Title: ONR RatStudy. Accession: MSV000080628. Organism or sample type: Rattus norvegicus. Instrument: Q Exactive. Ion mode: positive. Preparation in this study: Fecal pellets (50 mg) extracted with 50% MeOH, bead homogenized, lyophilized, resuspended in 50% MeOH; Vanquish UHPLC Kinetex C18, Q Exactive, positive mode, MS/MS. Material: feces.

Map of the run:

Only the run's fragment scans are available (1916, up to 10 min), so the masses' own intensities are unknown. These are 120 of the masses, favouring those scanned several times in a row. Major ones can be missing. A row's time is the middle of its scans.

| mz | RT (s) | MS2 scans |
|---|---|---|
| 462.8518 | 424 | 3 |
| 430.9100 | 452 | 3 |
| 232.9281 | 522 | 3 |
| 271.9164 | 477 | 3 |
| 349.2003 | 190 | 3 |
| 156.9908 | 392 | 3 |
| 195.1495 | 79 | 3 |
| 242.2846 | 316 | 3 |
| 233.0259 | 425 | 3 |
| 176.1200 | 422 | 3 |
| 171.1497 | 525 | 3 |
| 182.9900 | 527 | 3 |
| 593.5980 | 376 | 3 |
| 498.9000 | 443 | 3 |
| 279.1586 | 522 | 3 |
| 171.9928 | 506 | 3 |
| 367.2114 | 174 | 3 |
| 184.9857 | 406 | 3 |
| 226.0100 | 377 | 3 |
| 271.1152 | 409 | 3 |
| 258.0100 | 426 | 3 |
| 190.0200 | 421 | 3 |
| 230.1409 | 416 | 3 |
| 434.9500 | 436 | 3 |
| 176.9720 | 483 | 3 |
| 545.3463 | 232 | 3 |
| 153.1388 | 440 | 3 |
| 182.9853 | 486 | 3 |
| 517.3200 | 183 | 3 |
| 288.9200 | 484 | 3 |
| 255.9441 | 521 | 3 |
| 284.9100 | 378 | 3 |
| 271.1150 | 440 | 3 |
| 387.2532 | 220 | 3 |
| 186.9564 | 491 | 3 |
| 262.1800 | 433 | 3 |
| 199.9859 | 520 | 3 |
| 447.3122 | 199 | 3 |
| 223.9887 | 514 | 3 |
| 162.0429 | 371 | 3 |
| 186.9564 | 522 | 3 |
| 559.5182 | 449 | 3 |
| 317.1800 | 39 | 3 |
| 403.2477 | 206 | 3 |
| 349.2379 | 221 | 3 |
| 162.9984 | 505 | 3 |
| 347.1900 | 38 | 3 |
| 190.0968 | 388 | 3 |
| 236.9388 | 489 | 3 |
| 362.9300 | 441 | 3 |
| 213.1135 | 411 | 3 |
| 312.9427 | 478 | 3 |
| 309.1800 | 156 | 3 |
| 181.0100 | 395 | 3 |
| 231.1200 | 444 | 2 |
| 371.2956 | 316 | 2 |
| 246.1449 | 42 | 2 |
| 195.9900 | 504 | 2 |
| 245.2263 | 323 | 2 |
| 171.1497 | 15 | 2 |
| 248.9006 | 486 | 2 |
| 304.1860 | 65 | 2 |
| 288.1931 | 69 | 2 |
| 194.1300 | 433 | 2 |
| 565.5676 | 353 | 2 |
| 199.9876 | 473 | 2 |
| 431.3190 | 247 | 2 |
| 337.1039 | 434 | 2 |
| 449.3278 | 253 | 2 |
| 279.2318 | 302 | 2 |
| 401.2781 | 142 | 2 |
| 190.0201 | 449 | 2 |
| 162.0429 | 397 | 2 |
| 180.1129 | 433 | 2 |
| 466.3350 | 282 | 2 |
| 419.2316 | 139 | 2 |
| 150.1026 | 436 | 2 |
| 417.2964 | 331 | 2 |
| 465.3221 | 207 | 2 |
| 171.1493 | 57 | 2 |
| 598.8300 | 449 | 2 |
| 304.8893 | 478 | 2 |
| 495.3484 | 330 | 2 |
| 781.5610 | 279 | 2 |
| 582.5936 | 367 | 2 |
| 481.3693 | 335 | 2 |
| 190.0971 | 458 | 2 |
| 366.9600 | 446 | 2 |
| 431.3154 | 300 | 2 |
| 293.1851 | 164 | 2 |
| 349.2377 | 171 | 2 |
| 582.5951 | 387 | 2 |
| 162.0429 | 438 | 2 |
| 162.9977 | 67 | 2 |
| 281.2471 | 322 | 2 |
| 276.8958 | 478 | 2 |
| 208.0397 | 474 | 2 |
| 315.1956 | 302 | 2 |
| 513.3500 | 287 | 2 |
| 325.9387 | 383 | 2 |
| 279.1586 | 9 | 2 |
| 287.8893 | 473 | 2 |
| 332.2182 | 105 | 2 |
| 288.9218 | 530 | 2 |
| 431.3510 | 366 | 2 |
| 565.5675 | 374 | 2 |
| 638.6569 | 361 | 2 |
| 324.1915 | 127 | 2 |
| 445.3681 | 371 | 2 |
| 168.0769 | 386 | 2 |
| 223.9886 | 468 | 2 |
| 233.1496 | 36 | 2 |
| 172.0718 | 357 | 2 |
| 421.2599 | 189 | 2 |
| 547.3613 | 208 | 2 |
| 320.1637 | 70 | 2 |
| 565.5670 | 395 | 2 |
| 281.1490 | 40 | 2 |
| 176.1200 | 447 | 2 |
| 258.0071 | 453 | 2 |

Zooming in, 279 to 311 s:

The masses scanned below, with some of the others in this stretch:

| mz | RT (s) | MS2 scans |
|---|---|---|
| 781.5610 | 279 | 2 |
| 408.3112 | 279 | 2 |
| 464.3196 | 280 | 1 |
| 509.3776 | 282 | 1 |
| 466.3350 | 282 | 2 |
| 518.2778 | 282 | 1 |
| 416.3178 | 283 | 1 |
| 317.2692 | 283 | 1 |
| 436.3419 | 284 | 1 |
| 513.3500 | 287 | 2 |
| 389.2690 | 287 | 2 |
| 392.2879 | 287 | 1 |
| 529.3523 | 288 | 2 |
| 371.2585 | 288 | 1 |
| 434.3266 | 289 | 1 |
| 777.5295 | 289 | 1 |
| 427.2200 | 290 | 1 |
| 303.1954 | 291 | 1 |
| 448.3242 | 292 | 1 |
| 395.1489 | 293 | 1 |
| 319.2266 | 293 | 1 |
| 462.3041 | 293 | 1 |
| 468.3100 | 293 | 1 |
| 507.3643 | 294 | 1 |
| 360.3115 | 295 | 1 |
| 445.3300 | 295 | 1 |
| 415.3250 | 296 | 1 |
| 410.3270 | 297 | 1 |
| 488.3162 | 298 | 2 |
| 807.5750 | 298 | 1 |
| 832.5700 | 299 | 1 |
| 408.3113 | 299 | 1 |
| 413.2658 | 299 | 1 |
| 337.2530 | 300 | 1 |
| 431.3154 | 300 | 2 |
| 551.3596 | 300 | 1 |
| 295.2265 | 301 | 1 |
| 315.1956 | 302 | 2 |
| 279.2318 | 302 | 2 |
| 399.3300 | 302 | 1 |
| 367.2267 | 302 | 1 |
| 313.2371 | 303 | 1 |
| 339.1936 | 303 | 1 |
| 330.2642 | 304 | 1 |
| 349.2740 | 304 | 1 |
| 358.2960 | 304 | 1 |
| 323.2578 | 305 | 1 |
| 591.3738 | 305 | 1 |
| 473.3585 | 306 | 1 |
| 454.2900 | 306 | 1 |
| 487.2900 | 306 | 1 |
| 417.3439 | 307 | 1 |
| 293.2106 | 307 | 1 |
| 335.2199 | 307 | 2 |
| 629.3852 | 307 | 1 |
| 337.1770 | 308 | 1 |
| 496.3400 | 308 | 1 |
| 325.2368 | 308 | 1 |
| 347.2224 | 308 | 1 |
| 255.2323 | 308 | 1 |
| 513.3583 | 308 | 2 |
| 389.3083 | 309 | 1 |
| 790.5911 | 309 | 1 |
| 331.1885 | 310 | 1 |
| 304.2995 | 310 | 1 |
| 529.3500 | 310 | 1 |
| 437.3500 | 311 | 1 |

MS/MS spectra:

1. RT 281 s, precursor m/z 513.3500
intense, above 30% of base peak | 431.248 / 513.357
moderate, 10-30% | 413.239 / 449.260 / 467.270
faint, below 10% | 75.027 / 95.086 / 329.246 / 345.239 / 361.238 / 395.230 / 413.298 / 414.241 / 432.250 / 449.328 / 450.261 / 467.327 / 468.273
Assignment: Fragments with one fitting formula: 95.086 C7H11+.

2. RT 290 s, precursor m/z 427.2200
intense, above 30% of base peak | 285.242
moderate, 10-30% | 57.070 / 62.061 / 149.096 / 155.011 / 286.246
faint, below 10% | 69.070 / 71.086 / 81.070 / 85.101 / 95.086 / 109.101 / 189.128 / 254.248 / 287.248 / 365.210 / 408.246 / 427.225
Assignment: Fragments with one fitting formula: 95.086 C7H11+, 81.070 C6H9+, 71.086 C5H11+, 62.061 C2H8NO+, 57.070 C4H9+.

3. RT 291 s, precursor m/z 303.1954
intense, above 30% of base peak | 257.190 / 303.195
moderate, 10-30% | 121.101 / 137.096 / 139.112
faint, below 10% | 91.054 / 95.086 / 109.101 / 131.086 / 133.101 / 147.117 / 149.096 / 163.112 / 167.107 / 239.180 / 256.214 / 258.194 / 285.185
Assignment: Assigned ions: 257.190 C18H25O+, 137.096 C9H13O+, 121.101 C9H13+. Composition C19H27O3+; not identified further. Confidence 1.00. Likely class: Prenol lipids.

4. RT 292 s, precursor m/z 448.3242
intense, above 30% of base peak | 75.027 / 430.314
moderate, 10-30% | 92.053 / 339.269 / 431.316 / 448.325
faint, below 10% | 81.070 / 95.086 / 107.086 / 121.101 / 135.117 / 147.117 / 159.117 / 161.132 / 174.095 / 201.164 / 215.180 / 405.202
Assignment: Assigned product ions: 430.314 C27H44NOS+, 339.269 C24H35O+, 174.095 C8H16NOS+, 95.086 C7H11+, 92.053 C3H10NS+, 75.027 C3H7S+. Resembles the [M+H-H2O]+ spectrum of Met-HDCA (CSCCC(NC(=O)CCC(C)C1CCC2C3CC(O)C4CC(O)CCC4(C)C3CCC12C)C(=O)O, m/z 506.3299); the precursor differs by -C2H2O2. Ion formula C27H46NO2S+. Treat the relationship as a lead only.

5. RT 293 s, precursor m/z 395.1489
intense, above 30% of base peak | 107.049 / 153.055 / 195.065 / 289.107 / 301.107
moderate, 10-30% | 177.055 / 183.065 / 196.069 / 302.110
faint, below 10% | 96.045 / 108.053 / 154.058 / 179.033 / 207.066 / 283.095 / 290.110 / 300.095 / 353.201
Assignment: Likely formula C23H22O6 ([M+H]+, ion C23H23O6+). Confidence 0.98. Likely class: Diarylheptanoids.
Candidates for C23H22O6 [M+H]+, with the chance of each:
  COc1cc(O)c(Cc2ccccc2O)c(O)c1C(=O)CCc1ccc(O)cc1 (47%)
  none of these (53%)

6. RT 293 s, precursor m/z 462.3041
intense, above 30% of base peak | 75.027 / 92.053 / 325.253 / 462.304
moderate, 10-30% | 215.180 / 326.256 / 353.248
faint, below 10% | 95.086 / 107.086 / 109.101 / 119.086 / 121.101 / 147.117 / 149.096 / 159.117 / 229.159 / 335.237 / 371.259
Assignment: Assigned ions: 325.253 C23H33O+, 75.027 C3H7S+. Likely formula C27H43NO3S ([M+H]+, ion C27H44NO3S+). Confidence 0.84. Likely class: Steroids and steroid derivatives.

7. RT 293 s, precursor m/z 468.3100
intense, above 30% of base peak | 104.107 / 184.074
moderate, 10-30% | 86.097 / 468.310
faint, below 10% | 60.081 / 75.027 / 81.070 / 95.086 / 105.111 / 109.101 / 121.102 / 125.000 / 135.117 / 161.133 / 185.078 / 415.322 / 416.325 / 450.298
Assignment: Peaks explained: 184.074 C5H15NO4P+, 104.107 C5H14NO+, 86.097 C5H12N+. Fragments are those of a lysophosphatidylcholine. Mass fits LPC 14:0, C22H46NO7P, as [M+H]+. The spectrum gives chain length, not branching or attachment site.

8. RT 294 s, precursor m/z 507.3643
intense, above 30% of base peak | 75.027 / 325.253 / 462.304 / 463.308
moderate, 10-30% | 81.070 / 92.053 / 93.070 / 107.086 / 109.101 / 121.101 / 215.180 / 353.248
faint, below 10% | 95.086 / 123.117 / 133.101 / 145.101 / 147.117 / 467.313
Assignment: Tentative composition C29H51N2O3S+. Confidence 0.70.

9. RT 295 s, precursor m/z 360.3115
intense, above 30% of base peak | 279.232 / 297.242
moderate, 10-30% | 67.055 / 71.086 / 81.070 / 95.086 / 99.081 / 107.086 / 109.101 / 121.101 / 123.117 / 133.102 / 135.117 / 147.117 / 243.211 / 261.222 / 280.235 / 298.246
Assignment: Likely formula C20H38O4 ([M+NH4]+, ion C20H42NO4+). Confidence 0.90. Likely class: Fatty Acyls.

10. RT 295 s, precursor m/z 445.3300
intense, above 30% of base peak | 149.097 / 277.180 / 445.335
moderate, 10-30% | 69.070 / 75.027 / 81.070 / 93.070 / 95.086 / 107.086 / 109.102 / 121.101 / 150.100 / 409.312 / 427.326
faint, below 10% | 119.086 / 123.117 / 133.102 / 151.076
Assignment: Fragments with one fitting formula: 149.097 C10H13O+, 109.102 C8H13+, 95.086 C7H11+, 81.070 C6H9+, 69.070 C5H9+. Candidate ion formulas, none certain: C28H45O4+, score 0.36. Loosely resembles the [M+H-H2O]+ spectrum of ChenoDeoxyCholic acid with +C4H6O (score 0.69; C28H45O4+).

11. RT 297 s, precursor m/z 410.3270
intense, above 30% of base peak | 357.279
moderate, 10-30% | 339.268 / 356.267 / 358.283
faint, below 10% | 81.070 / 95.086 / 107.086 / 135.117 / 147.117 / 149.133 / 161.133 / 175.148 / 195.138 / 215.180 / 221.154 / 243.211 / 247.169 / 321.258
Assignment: [M+NH4]+ of Deoxycholic acid (C24H40O4); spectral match. CC(CCC(=O)O)C1CCC2C3CCC4CC(O)CCC4(C)C3CC(O)C12C Alternative with the same formula: ChenoDeoxyCholic acid (CC(CCC(=O)O)C1CCC2C3C(O)CC4CC(O)CCC4(C)C3CCC12C). Class: Lipids and lipid-like molecules / Steroids and steroid derivatives.

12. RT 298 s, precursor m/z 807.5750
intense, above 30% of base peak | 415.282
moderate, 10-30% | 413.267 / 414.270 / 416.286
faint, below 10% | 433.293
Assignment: Appears at about the same time as scan 11, and the two masses fit one molecule, C24H40O4, as [M+NH4]+ there and [2M+Na]+ here. The ion is then C48H80NaO8+.

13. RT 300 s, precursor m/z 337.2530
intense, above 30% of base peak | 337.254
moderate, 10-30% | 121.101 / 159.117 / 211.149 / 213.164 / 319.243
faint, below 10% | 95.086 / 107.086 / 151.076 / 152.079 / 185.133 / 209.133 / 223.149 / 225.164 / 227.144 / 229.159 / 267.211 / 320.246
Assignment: Composition C24H33O+; not identified further. Possibly formed in the source. Confidence 0.99.

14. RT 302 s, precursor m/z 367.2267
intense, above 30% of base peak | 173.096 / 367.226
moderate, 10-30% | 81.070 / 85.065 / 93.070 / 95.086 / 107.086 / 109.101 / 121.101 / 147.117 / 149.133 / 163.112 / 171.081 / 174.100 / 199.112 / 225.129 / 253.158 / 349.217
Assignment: Composition C24H31O3+; not identified further. Confidence 1.00.

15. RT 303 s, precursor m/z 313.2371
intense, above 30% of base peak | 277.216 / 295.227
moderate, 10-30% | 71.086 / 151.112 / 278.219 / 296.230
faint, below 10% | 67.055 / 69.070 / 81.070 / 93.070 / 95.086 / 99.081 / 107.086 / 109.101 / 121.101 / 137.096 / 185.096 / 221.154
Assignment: Peaks explained: 295.227 C18H31O3+, 277.216 C18H29O2+, 151.112 C10H15O+. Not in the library, but it fragments like FA 18:2;O offset by +15.9949 = +O. So [M+H]+ of C18H32O4. Treat the relationship as a lead only.

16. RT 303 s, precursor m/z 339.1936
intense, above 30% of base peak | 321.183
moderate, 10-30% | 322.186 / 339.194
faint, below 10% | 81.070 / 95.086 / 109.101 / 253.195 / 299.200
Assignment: Composition C20H28NaO3+; not identified further. Confidence 0.97.

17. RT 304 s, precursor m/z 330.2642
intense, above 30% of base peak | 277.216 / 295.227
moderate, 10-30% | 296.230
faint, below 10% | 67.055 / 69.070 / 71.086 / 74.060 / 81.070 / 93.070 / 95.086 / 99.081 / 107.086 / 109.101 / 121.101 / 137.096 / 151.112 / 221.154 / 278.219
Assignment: Comes out with scan 15, and together they fit one molecule, C18H32O4, as [M+H]+ there and [M+NH4]+ here. So this ion is probably C18H36NO4+.
Candidates for C18H32O4 [M+NH4]+, with the chance of each:
  10,13-dioxooctadecanoic acid, CCCCCC(=O)CCC(=O)CCCCCCCCC(=O)O (32%)
  CCCCCC1OC1CC1OC1CCCCCCCC(=O)O (6%)
  none of these (62%)

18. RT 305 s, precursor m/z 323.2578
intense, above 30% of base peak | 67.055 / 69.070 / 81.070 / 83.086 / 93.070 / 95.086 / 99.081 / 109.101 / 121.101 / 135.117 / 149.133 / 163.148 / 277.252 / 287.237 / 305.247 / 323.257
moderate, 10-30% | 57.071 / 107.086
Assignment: Assigned product ions: 277.252 C19H33O+, 149.133 C11H17+. Likely formula C20H34O3 ([M+H]+, ion C20H35O3+). Confidence 0.87. Likely class: Prenol lipids.
Candidates for C20H34O3 [M+H]+, with the chance of each:
  Imbricatolic Acid, C=C1CCC2C(C)(C(=O)O)CCCC2(C)C1CCC(C)CCO (13%)
  none of these (87%)

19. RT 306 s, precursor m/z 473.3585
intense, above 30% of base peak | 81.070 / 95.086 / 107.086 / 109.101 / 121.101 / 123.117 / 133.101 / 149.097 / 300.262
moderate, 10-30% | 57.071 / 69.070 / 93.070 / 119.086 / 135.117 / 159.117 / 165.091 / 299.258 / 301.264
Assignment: Fragments with one fitting formula: 149.097 C10H13O+, 121.101 C9H13+, 109.101 C8H13+, 95.086 C7H11+, 81.070 C6H9+.

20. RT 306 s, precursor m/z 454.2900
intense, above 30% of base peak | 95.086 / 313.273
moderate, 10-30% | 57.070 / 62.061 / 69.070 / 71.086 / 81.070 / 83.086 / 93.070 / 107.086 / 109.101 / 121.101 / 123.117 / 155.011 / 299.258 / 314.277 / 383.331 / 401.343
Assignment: Neutral losses: C2H8NO4P (phosphoethanolamine) to 313.273. Tentative: LPE 16:0 (C21H44NO7P, [M+H]+). (lysophosphatidylethanolamine)

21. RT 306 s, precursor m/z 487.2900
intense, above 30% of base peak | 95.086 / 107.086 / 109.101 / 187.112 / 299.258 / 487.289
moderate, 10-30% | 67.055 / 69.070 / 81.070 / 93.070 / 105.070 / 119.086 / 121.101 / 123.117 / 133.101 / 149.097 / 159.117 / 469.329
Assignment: Fragments with one fitting formula: 119.086 C9H11+, 109.101 C8H13+, 107.086 C8H11+, 95.086 C7H11+, 81.070 C6H9+.

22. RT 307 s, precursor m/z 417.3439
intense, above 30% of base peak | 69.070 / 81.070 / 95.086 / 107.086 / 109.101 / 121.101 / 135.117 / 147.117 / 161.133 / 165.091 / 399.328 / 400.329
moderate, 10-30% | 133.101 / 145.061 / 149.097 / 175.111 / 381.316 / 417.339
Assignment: Fragments with one fitting formula: 147.117 C11H15+, 135.117 C10H15+, 109.101 C8H13+, 95.086 C7H11+, 81.070 C6H9+.

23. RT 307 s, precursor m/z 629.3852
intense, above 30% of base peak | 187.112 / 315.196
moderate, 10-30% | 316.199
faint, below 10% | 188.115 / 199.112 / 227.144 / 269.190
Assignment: Composition C40H53O6+; not identified further. Confidence 0.96.

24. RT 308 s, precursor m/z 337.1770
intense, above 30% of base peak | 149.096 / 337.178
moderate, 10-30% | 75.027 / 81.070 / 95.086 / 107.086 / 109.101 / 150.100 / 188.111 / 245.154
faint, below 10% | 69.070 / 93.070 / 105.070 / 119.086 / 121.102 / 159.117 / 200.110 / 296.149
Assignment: [M+Na]+ of C20H26O3; a weak lead is 4-Oxoretinoic acid, CC(C=CC1=C(C)C(=O)CCC1(C)C)=CC=CC(C)=CC(=O)O or something close to it. This scan alone may not settle the call. Confidence 0.51.
Candidates for C20H26O3 [M+Na]+, with the chance of each:
  4-Oxoretinoic acid, CC(C=CC1=C(C)C(=O)CCC1(C)C)=CC=CC(C)=CC(=O)O (28%)
  CC(C)C1=C2C3CC=C(C=O)CC(=O)C3(C)CCC2(C=O)CC1 (4%)
  Momilactone A, C=CC1(C)CCC2C(=CC3OC(=O)C4(C)C(=O)CCC2(C)C34)C1 (4%)
  DACP analog of retinoic acid, CC(=O)C1=C(C=CC(C)=CC=CC(C)=CC(=O)O)C(C)(C)CC1 (3%)
  none of these (61%)

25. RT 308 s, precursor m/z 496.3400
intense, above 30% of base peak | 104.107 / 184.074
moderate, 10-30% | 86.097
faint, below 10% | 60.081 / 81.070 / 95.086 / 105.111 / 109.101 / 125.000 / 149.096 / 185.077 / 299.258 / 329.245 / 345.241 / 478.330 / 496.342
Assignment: [M+H]+ of LPC 16:0, C24H50NO7P (rule-based lipid annotation).

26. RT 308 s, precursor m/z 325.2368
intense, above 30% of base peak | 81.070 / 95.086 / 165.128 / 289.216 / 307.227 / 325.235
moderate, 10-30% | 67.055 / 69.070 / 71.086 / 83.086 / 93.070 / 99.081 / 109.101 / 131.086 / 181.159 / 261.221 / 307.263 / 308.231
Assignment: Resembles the [M+H]+ spectrum of FA 18:2;O (m/z 297.2424); the precursor differs by +CO. Likely C19H32O4, observed as [M+H]+. The formula is firmer than the structure.

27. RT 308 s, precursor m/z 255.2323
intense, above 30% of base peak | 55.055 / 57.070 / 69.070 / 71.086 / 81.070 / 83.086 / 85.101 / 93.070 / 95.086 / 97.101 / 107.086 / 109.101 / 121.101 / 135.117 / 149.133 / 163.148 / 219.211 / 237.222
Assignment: Composition C16H31O2+; not identified further. Confidence 1.00. Likely class: Fatty Acyls.

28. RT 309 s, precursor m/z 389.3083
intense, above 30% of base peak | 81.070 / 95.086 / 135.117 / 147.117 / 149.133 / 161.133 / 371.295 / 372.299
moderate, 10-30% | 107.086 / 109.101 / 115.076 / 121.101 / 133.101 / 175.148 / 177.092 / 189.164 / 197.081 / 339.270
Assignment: Composition C25H41O3+; not identified further. Confidence 1.00. Likely class: Steroids and steroid derivatives.
Candidates for C25H42O4 [M+H-H2O]+, with the chance of each:
  Methyl Deoxycholate, COC(=O)CCC(C)C1CCC2C3CCC4CC(O)CCC4(C)C3CC(O)C12C (23%)
  COC1CCC2(C)C(CCC3C2CC(O)C2(C)C(C(C)CCC(=O)O)CCC32)C1 (3%)
  none of these (74%)

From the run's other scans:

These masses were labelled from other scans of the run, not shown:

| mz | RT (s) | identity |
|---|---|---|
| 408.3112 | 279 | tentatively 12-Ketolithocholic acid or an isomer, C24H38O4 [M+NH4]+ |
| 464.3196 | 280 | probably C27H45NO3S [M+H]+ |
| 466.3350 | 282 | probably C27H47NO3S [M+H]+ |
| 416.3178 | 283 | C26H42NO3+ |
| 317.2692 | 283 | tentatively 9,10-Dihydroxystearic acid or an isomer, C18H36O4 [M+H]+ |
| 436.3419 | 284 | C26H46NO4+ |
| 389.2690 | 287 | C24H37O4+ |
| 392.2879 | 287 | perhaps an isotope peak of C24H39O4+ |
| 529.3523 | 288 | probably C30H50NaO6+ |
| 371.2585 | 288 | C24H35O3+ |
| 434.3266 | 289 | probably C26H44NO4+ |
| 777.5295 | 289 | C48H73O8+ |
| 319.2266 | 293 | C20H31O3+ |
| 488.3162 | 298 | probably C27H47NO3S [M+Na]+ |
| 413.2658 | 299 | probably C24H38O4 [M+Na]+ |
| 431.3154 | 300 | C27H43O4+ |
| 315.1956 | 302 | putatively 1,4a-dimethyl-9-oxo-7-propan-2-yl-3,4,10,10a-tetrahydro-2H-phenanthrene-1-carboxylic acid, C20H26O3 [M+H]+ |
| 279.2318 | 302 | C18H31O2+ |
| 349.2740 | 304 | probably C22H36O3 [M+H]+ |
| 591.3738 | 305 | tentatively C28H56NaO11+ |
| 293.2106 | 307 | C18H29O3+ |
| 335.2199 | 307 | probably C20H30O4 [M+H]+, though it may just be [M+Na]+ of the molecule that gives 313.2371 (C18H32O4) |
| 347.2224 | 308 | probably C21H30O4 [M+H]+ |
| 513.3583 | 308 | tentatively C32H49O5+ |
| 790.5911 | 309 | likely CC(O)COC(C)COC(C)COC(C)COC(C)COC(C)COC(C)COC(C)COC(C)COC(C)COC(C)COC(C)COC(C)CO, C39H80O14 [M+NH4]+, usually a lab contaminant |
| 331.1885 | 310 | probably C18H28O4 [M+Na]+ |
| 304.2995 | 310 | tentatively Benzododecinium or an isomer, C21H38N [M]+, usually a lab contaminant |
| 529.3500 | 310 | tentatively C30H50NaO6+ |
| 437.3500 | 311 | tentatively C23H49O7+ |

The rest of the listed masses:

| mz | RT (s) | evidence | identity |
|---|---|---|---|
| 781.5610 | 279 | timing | probably [2M+H]+ of the molecule that gives 408.3112 (tentatively 12-Ketolithocholic acid or an isomer) |
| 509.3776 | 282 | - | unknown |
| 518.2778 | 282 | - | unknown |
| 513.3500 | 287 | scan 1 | unknown |
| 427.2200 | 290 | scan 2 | unknown |
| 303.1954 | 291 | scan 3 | C19H27O3+ |
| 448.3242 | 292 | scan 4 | C27H46NO2S+ |
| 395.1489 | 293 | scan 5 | probably C23H22O6 [M+H]+ |
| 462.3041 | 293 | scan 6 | probably C27H43NO3S [M+H]+ |
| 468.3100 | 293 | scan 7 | LPC 14:0, C22H46NO7P [M+H]+ |
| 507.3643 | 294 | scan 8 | tentatively C29H51N2O3S+ |
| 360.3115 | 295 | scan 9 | probably C20H38O4 [M+NH4]+ |
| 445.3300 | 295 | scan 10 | unknown |
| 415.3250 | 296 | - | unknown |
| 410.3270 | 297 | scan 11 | putatively Deoxycholic acid or an isomer, C24H40O4 [M+NH4]+ |
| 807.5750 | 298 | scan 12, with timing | probably [2M+Na]+ of the molecule that gives 410.3270 (putatively Deoxycholic acid or an isomer) |
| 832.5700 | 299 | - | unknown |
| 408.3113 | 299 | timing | probably [M+NH4]+ of the molecule that gives 413.2658 (C24H38O4) |
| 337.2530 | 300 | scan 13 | C24H33O+ |
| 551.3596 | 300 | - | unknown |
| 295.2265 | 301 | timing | probably [M+H-H2O]+ of the molecule that gives 313.2371 (C18H32O4) |
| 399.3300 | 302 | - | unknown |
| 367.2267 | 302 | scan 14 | C24H31O3+ |
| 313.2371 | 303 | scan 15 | probably C18H32O4 [M+H]+ |
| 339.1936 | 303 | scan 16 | C20H28NaO3+ |
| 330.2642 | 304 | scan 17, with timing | probably [M+NH4]+ of the molecule that gives 313.2371 (C18H32O4) |
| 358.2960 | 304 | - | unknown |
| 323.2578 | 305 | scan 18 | probably C20H34O3 [M+H]+ |
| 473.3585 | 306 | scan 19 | unknown |
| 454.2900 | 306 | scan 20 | tentatively LPE 16:0 or an isomer, C21H44NO7P [M+H]+ |
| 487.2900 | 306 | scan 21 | unknown |
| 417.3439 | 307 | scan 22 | unknown |
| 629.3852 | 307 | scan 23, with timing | probably [2M+H]+ of the molecule that gives 337.1770 (tentatively 4-Oxoretinoic acid or an isomer) |
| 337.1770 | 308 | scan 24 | tentatively 4-Oxoretinoic acid or an isomer, C20H26O3 [M+Na]+ |
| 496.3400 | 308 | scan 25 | LPC 16:0, C24H50NO7P [M+H]+ |
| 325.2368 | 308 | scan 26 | probably C19H32O4 [M+H]+ |
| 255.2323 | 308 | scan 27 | C16H31O2+ |
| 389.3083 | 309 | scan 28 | C25H41O3+ |

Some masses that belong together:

- At 279 s, 2 masses probably come from one molecule, tentatively 12-Ketolithocholic acid or an isomer (C24H38O4): 408.3112 [M+NH4]+ and 781.5610 [2M+H]+.
- At 297 s, 2 masses probably come from one molecule, putatively Deoxycholic acid or an isomer (C24H40O4): 410.3270 [M+NH4]+ and 807.5750 [2M+Na]+.
- At 299 s, 2 masses probably come from one molecule, C24H38O4: 413.2658 [M+Na]+ and 408.3113 [M+NH4]+.
- At 303 s, 3 masses probably come from one molecule, C18H32O4: 313.2371 [M+H]+, 330.2642 [M+NH4]+ and 295.2265 [M+H-H2O]+.
- At 308 s, 2 masses probably come from one molecule, tentatively 4-Oxoretinoic acid or an isomer (C20H26O3): 337.1770 [M+Na]+ and 629.3852 [2M+H]+.